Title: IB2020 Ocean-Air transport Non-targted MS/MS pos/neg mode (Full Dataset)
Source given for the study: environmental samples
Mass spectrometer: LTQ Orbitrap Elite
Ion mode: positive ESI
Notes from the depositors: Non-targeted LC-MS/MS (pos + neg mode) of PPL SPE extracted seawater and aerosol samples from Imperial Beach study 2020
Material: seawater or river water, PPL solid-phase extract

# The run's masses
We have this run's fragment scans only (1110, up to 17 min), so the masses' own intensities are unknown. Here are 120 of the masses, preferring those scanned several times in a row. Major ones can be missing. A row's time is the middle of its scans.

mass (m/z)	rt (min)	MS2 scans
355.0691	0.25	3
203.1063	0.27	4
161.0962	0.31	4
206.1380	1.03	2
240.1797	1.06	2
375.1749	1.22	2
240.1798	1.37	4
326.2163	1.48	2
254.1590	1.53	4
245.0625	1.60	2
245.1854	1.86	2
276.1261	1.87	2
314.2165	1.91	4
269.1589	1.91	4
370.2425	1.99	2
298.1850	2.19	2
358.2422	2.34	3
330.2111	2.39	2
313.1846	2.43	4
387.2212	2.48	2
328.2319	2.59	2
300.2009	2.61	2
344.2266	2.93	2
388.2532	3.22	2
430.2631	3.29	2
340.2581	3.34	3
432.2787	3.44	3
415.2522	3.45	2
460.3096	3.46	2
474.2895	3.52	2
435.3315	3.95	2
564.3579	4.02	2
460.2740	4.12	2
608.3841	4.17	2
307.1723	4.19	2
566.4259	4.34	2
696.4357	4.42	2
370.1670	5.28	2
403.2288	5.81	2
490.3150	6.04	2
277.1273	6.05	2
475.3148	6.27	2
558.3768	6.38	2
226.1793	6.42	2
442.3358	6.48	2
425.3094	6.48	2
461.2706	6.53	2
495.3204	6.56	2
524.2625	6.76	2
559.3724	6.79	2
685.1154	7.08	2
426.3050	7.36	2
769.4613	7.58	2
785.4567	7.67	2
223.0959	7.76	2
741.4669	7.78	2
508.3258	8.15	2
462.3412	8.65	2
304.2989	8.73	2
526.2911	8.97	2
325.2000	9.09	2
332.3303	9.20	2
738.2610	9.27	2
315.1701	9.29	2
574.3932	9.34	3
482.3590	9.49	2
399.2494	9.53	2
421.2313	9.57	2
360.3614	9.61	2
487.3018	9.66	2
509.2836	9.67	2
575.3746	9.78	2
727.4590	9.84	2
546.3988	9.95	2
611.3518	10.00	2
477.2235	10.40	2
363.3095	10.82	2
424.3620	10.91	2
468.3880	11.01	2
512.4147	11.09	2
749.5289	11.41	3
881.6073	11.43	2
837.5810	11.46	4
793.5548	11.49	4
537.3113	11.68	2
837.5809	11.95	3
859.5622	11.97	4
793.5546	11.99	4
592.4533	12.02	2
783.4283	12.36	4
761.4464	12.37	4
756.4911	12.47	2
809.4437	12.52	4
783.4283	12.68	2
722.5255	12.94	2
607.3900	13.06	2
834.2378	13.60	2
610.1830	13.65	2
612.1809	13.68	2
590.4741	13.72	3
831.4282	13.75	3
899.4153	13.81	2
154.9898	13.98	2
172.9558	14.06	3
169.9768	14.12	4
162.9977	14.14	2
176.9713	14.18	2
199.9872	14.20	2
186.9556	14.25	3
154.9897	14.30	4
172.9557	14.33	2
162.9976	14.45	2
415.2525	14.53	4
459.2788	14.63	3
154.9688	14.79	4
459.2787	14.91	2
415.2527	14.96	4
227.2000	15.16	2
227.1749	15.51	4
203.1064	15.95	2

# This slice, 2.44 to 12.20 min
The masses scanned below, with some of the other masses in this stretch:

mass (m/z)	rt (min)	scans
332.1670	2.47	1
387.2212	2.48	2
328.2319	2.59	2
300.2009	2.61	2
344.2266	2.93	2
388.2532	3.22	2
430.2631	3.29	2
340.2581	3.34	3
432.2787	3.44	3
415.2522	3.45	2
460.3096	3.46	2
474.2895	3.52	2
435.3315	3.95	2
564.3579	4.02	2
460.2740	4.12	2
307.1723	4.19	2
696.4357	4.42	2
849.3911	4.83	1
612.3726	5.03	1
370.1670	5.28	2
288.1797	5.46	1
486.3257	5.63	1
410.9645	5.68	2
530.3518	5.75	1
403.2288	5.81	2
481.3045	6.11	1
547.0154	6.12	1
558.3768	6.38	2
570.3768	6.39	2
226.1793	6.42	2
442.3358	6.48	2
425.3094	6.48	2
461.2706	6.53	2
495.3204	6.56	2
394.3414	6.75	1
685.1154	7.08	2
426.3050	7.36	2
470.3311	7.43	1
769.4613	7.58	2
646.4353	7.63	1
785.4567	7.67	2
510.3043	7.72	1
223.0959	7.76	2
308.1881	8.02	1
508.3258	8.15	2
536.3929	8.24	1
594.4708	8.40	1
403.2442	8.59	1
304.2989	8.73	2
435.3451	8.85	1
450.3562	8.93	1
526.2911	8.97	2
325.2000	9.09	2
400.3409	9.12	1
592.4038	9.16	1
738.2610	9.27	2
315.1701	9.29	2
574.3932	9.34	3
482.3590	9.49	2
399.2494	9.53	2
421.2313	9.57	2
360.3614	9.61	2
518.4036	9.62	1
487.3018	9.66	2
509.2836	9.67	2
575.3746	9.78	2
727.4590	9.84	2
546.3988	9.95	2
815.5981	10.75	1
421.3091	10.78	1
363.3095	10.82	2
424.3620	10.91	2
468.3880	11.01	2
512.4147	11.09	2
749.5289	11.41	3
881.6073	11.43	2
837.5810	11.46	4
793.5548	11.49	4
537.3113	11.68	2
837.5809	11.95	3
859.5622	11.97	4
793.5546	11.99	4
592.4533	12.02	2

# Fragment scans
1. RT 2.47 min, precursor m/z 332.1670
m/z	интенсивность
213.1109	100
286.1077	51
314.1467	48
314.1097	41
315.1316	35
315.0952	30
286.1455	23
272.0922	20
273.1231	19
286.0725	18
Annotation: Ion formula C13H27NNaO7+; adduct and structure open. Another ion of the same compound would help confirm this.

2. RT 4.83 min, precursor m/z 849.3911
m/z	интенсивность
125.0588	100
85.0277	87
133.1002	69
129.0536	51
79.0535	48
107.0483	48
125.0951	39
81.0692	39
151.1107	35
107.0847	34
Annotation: Fragments with one fitting formula: 151.1107 C10H15O+, 133.1002 C10H13+, 129.0536 C6H9O3+, 125.0951 C8H13O+, 125.0588 C7H9O2+, 107.0847 C8H11+, 107.0483 C7H7O+, 85.0277 C4H5O2+, 81.0692 C6H9+, 79.0535 C6H7+. No confident formula. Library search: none.

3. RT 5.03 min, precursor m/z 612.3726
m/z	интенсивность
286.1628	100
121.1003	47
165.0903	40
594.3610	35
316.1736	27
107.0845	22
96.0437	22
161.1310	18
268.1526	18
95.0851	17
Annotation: Ion formula C32H54NO10+; adduct and structure open.
Annotated peaks:
594.3610 C32H52NO9+ (H2O lost)
316.1736 C15H26NO6+
286.1628 C14H24NO5+
268.1526 C14H22NO4+
165.0903 C10H13O2+
161.1310 C12H17+
121.1003 C9H13+
107.0845 C8H11+
96.0437 C5H6NO+
95.0851 C7H11+

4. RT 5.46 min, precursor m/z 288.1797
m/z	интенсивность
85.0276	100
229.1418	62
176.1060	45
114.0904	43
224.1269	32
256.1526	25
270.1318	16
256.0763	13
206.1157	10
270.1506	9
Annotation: Lipid: CAR 7:1;O (C14H25NO5, [M+H]+).
Annotated peaks:
256.1526 C13H22NO4+ (CH4O lost)
229.1418 C12H21O4+ (C2H5NO lost)
224.1269 C12H18NO3+
206.1157 C12H16NO2+
176.1060 C11H14NO+
114.0904 C6H12NO+
85.0276 C4H5O2+

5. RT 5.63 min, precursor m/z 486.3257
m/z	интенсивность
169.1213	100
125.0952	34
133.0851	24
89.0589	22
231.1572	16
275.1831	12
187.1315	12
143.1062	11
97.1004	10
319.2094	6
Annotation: Ion C22H48NO10+, likely [M+NH4]+ of C22H44O10; structure open.
Annotated peaks:
231.1572 C12H23O4+
187.1315 C10H19O3+
169.1213 C10H17O2+
143.1062 C8H15O2+
133.0851 C6H13O3+
125.0952 C8H13O+
97.1004 C7H13+
89.0589 C4H9O2+

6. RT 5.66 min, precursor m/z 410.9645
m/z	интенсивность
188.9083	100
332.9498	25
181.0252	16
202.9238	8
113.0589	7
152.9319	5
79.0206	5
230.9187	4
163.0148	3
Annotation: Likely inorganic or metal-containing ion.

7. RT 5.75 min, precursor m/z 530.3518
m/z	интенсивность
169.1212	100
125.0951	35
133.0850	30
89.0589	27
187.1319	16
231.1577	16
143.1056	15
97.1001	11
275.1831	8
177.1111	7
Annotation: Ion C24H52NO11+, likely [M+NH4]+ of C24H48O11; structure open.
Annotated peaks:
275.1831 C14H27O5+
231.1577 C12H23O4+
187.1319 C10H19O3+
177.1111 C8H17O4+
169.1212 C10H17O2+
143.1056 C8H15O2+
133.0850 C6H13O3+
125.0951 C8H13O+
97.1001 C7H13+
89.0589 C4H9O2+

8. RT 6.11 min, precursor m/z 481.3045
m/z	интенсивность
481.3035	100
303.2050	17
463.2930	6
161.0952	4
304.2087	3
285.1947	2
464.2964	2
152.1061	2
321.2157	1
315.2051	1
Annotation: Best ion formula, uncertain: C29H41N2O4+.
Annotated peaks:
481.3035 C29H41N2O4+ (precursor)
463.2930 C29H39N2O3+ (H2O lost)
321.2157 C18H29N2O3+
315.2051 C19H27N2O2+
303.2050 C18H27N2O2+
285.1947 C18H25N2O+
161.0952 C11H13O+
152.1061 C9H14NO+
Possible structures for C29H40N2O4 [M+H]+ (probability):
CCC1C(C)CC2C1C=CC1C3CC=CC(=O)NCCCC4NC(=O)C(=C4O)C(=O)CCC3CC12 (in silico) 0.13
other 0.87

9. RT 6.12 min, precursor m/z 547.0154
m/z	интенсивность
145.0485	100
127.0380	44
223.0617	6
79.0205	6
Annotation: Fragments with one fitting formula: 145.0485 C6H9O4+, 127.0380 C6H7O3+. Candidate ion formulas, none certain: C23H15O14S+, score 0.08. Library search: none.

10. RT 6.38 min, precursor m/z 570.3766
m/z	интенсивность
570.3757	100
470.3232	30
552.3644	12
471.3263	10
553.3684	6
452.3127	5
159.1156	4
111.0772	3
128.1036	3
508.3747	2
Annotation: Ion formula C34H52NO6+; adduct and structure open.
Annotated peaks:
570.3757 C34H52NO6+ (precursor)
552.3644 C34H50NO5+ (H2O lost)
508.3747 C33H50NO3+ (CH2O3 lost)
470.3232 C29H44NO4+
452.3127 C29H42NO3+
159.1156 C12H15+

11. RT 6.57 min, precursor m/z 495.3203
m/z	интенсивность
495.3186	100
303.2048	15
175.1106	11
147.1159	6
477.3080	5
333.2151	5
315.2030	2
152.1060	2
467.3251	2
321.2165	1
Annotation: Ion formula C30H43N2O4+; adduct and structure open.
Annotated peaks:
495.3186 C30H43N2O4+ (precursor)
477.3080 C30H41N2O3+ (H2O lost)
467.3251 C29H43N2O3+ (CO lost)
333.2151 C19H29N2O3+
303.2048 C18H27N2O2+
175.1106 C12H15O+
152.1060 C9H14NO+
147.1159 C11H15+

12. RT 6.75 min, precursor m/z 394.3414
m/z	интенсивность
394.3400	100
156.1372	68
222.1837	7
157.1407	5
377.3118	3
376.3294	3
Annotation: Ion C23H44N3O2+, likely [M+H]+ of C23H43N3O2; structure open.
Annotated peaks:
394.3400 C23H44N3O2+ (precursor)
222.1837 C14H24NO+
156.1372 C9H18NO+

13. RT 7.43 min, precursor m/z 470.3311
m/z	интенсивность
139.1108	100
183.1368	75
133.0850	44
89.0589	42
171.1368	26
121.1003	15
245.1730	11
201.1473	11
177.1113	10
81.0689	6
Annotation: Ion C22H48NO9+, likely [M+NH4]+ of C22H44O9; structure open. Likely class: Fatty Acyls.
Annotated peaks:
245.1730 C13H25O4+
201.1473 C11H21O3+
183.1368 C11H19O2+
177.1113 C8H17O4+
171.1368 C10H19O2+
139.1108 C9H15O+
133.0850 C6H13O3+
121.1003 C9H13+
89.0589 C4H9O2+
81.0689 C6H9+

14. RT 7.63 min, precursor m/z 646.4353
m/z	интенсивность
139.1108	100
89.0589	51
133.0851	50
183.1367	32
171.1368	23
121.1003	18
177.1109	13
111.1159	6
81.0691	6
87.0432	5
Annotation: Ion C30H64NO13+, likely [M+NH4]+ of C30H60O13; structure open. Likely class: Fatty Acyls.
Annotated peaks:
183.1367 C11H19O2+
177.1109 C8H17O4+
171.1368 C10H19O2+
139.1108 C9H15O+
133.0851 C6H13O3+
121.1003 C9H13+
111.1159 C8H15+
89.0589 C4H9O2+
87.0432 C4H7O2+
81.0691 C6H9+

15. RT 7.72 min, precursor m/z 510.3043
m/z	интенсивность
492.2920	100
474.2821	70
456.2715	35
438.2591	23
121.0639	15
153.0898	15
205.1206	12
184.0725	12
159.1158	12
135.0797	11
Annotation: Ion formula C27H44NO8+; adduct and structure open.
Annotated peaks:
492.2920 C27H42NO7+ (H2O lost)
474.2821 C27H40NO6+ (2 H2O lost)
456.2715 C27H38NO5+ (3 H2O lost)
438.2591 C24H38O7+•
205.1206 C13H17O2+
159.1158 C12H15+
153.0898 C9H13O2+
135.0797 C9H11O+
121.0639 C8H9O+

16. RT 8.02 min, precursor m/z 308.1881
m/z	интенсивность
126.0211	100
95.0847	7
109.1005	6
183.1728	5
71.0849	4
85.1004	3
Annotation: Ion C14H30NO4S+, likely [M+H]+ of C14H29NO4S; structure open. Likely class: Fatty Acyls.
Annotated peaks:
183.1728 C12H23O+
126.0211 C2H8NO3S+
109.1005 C8H13+
95.0847 C7H11+
Possible structures for C14H29NO4S [M+H]+ (probability):
Tau-C12:0, CCCCCCCCCCCC(=O)NCCS(=O)(=O)O 0.20
other 0.80

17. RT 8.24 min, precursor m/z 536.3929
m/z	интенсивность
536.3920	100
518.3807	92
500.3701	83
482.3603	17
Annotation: Ion formula C31H54NO6+; adduct and structure open.
Annotated peaks:
536.3920 C31H54NO6+ (precursor)
518.3807 C31H52NO5+ (H2O lost)
500.3701 C31H50NO4+ (2 H2O lost)
482.3603 C31H48NO3+ (3 H2O lost)

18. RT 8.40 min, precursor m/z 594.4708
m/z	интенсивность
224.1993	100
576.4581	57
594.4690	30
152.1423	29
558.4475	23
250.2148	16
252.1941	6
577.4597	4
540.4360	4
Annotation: Ion formula C35H64NO6+; adduct and structure open.
Annotated peaks:
594.4690 C35H64NO6+ (precursor)
576.4581 C35H62NO5+ (H2O lost)
558.4475 C35H60NO4+ (2 H2O lost)
252.1941 C15H26NO2+
250.2148 C16H28NO+
224.1993 C14H26NO+
152.1423 C10H18N+

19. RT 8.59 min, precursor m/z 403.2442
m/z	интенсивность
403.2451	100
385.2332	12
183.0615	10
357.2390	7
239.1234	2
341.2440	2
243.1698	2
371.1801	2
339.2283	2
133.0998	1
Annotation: Ion C22H36NaO5+, likely [M+Na]+ of C22H36O5; structure open. Likely class: Fatty Acyls.
Annotated peaks:
403.2451 C22H36NaO5+ (precursor)
385.2332 C22H34NaO4+ (H2O lost)
339.2283 C21H32NaO2+ (CH2O2 + H2O lost)
243.1698 C15H24NaO+
239.1234 C11H20NaO4+
183.0615 C7H12NaO4+
133.0998 C10H13+

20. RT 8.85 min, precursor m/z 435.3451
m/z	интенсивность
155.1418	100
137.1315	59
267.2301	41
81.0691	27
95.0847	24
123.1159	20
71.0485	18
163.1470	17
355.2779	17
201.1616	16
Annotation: Ion formula C27H47O4+; adduct and structure open.
Annotated peaks:
267.2301 C17H31O2+
201.1616 C15H21+
163.1470 C12H19+
155.1418 C10H19O+
137.1315 C10H17+
123.1159 C9H15+
95.0847 C7H11+
81.0691 C6H9+
71.0485 C4H7O+

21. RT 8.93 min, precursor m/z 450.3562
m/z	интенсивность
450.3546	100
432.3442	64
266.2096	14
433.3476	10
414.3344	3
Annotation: Ion formula C27H48NO4+; adduct and structure open.
Annotated peaks:
450.3546 C27H48NO4+ (precursor)
432.3442 C27H46NO3+ (H2O lost)
266.2096 C16H28NO2+

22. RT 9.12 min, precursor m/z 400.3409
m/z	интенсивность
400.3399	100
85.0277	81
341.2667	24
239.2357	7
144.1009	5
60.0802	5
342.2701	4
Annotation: Ion formula C23H46NO4+; adduct and structure open. Likely class: Fatty Acyls.
Annotated peaks:
400.3399 C23H46NO4+ (precursor)
341.2667 C20H37O4+ (C3H9N lost)
239.2357 C16H31O+
144.1009 C7H14NO2+
85.0277 C4H5O2+
60.0802 C3H10N+

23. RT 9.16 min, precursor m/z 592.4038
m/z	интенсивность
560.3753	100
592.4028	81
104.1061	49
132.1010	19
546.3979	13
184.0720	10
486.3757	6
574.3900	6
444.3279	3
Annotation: Formula C30H57NO10 ([M+H]+), rings plus double bonds: 3. No structure assigned.
Annotated peaks:
592.4028 C30H58NO10+ (precursor)
574.3900 C30H56NO9+ (H2O lost)
560.3753 C29H54NO9+ (CH4O lost)
546.3979 C29H56NO8+ (CH2O2 lost)
486.3757 C27H52NO6+
132.1010 C6H14NO2+
104.1061 C5H14NO+

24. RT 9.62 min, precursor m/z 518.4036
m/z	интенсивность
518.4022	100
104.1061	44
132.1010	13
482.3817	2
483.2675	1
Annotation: Ion formula C28H56NO7+; adduct and structure open.
Annotated peaks:
518.4022 C28H56NO7+ (precursor)
132.1010 C6H14NO2+
104.1061 C5H14NO+

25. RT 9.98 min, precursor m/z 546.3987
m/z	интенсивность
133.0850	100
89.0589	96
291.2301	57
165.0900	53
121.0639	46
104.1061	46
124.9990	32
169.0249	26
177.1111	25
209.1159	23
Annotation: Ion formula C29H56NO8+; adduct and structure open. Likely class: Benzene and substituted derivatives.
Annotated peaks:
291.2301 C19H31O2+
209.1159 C12H17O3+
165.0900 C10H13O2+
121.0639 C8H9O+

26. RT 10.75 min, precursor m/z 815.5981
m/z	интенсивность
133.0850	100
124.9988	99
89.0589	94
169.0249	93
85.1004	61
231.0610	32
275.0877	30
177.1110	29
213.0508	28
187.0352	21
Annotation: Fragments with one fitting formula: 133.0850 C6H13O3+, 89.0589 C4H9O2+, 85.1004 C6H13+. No confident formula. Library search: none.

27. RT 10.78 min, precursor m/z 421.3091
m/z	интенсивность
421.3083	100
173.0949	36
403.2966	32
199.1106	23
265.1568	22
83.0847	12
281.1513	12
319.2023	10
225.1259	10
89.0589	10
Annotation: Ion formula C29H41O2+; adduct and structure open.
Annotated peaks:
421.3083 C29H41O2+ (precursor)
403.2966 C29H39O+ (H2O lost)
281.1513 C19H21O2+
265.1568 C19H21O+
225.1259 C16H17O+
199.1106 C14H15O+
173.0949 C12H13O+
83.0847 C6H11+

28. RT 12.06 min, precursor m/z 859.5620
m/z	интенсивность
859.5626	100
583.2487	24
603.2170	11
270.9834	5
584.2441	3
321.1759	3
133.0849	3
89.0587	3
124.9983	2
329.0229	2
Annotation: Fragments with one fitting formula: 133.0849 C6H13O3+, 89.0587 C4H9O2+. No confident formula. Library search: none.

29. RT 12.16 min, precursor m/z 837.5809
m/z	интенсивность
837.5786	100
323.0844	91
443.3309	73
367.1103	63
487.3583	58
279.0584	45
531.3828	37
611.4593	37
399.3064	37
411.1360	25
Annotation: Best ion formula, uncertain: C42H87NaO12P+.
Annotated peaks:
837.5786 C42H87NaO12P+ (precursor)
611.4593 C32H68O8P+
531.3828 C27H56NaO8+
443.3309 C23H48NaO6+
279.0584 C8H17NaO7P+
Possible structures for C42H87O12P [M+Na]+ (probability):
CCCCCCCCCCCCCOCCOCCOCCOCCOP(=O)(O)OCCOCCOCCOCCOCCCCCCCCCCCCC (in silico) 0.10
CCCCCCCCCCCCCOCCOCCOCCOCCOCCOP(=O)(O)OCCOCCOCCOCCCCCCCCCCCCC (in silico) 0.03
other 0.87

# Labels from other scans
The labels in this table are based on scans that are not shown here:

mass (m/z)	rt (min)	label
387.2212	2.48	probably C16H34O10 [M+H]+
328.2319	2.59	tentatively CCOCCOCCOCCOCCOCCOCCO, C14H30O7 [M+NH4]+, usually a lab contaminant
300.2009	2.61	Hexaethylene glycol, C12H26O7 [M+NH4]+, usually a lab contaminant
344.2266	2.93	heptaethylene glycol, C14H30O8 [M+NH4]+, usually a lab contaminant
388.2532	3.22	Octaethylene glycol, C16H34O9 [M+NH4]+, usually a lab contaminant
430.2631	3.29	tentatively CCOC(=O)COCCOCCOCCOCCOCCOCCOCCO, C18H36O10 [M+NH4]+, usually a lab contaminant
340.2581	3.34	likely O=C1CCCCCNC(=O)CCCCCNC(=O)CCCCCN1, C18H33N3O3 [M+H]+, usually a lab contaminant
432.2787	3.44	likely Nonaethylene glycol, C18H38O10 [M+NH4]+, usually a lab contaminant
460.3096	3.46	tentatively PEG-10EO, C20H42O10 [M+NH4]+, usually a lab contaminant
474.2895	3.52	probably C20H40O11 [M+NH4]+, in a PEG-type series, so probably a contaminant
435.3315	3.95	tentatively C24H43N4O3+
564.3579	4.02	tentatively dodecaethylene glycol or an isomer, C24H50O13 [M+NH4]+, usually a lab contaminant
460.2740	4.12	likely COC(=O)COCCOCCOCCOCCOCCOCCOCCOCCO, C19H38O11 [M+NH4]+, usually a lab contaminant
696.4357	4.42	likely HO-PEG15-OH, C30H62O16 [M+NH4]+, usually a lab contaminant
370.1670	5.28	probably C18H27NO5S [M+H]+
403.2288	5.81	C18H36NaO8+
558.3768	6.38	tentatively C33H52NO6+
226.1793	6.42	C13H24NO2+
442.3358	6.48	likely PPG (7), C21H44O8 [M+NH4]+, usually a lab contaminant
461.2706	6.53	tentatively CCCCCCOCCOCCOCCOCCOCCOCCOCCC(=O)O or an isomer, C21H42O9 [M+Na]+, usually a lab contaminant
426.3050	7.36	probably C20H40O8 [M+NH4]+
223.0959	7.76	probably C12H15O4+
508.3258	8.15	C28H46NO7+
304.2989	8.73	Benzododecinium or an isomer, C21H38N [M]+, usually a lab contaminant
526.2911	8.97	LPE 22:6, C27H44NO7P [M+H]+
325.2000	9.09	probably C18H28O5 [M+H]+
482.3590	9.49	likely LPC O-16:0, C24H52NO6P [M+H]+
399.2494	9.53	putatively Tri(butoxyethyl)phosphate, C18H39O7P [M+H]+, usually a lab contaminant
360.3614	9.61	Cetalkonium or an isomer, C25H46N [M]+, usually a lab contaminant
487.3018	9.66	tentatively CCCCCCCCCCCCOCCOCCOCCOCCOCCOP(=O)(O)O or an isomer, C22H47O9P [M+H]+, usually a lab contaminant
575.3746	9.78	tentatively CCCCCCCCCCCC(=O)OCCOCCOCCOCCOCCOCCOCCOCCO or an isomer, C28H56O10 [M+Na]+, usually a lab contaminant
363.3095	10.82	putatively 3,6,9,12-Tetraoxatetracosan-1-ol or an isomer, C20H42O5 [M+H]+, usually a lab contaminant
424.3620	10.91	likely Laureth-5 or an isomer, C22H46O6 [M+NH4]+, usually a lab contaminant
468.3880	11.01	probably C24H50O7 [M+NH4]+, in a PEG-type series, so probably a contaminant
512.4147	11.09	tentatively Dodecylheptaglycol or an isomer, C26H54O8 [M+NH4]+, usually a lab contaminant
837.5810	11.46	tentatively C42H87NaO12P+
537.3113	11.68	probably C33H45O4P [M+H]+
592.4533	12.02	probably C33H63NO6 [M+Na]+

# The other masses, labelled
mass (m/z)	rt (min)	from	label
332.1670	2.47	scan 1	probably C13H27NNaO7+
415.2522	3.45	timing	probably [M+H]+ of the molecule that gives 432.2787 (likely Nonaethylene glycol), usually a lab contaminant
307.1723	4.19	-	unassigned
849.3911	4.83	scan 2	unassigned
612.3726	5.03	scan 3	C32H54NO10+
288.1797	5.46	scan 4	CAR 7:1;O, C14H25NO5 [M+H]+
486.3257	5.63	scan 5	probably C22H44O10 [M+NH4]+
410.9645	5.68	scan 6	probably an inorganic or metal-containing ion
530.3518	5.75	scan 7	probably C24H48O11 [M+NH4]+
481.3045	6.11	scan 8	tentatively C29H41N2O4+
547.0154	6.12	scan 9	unassigned
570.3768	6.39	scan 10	C34H52NO6+
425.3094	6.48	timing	probably [M+H]+ of the molecule that gives 442.3358 (likely PPG (7)), usually a lab contaminant
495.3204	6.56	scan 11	C30H43N2O4+
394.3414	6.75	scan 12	probably C23H43N3O2 [M+H]+
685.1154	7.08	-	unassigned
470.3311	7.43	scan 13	probably C22H44O9 [M+NH4]+
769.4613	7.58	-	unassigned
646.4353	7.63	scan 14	probably C30H60O13 [M+NH4]+
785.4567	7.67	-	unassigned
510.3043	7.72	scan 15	C27H44NO8+
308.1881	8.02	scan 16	probably C14H29NO4S [M+H]+
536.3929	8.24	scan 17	C31H54NO6+
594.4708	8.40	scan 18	C35H64NO6+
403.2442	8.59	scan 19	probably C22H36O5 [M+Na]+
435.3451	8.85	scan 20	C27H47O4+
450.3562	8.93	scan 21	C27H48NO4+
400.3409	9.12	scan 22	C23H46NO4+
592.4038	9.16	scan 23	probably C30H57NO10 [M+H]+
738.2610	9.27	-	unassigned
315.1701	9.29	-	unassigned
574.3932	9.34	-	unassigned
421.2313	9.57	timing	probably [M+Na]+ of the molecule that gives 399.2494 (putatively Tri(butoxyethyl)phosphate), usually a lab contaminant
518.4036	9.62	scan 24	C28H56NO7+
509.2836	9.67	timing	probably [M+Na]+ of the molecule that gives 487.3018 (tentatively CCCCCCCCCCCCOCCOCCOCCOCCOCCOP(=O)(O)O or an isomer), usually a lab contaminant
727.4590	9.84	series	probably an ethoxylated polymer, in a series 44.026 Da apart in neutral mass
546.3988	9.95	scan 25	C29H56NO8+
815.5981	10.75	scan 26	unassigned
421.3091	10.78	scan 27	C29H41O2+
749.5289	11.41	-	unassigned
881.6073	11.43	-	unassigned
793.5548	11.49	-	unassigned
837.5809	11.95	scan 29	tentatively C42H87NaO12P+
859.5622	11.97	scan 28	unassigned
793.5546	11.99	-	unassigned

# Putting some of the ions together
- At 3.44 min, 2 masses probably come from one molecule, likely Nonaethylene glycol (C18H38O10), usually a lab contaminant: 432.2787 [M+NH4]+ and 415.2522 [M+H]+.
- At 6.48 min, 2 masses probably come from one molecule, likely PPG (7) (C21H44O8), usually a lab contaminant: 442.3358 [M+NH4]+ and 425.3094 [M+H]+.
- At 9.53 min, 2 masses probably come from one molecule, putatively Tri(butoxyethyl)phosphate (C18H39O7P), usually a lab contaminant: 399.2494 [M+H]+ and 421.2313 [M+Na]+.
- At 9.66 min, 2 masses probably come from one molecule, tentatively CCCCCCCCCCCCOCCOCCOCCOCCOCCOP(=O)(O)O or an isomer (C22H47O9P), usually a lab contaminant: 487.3018 [M+H]+ and 509.2836 [M+Na]+.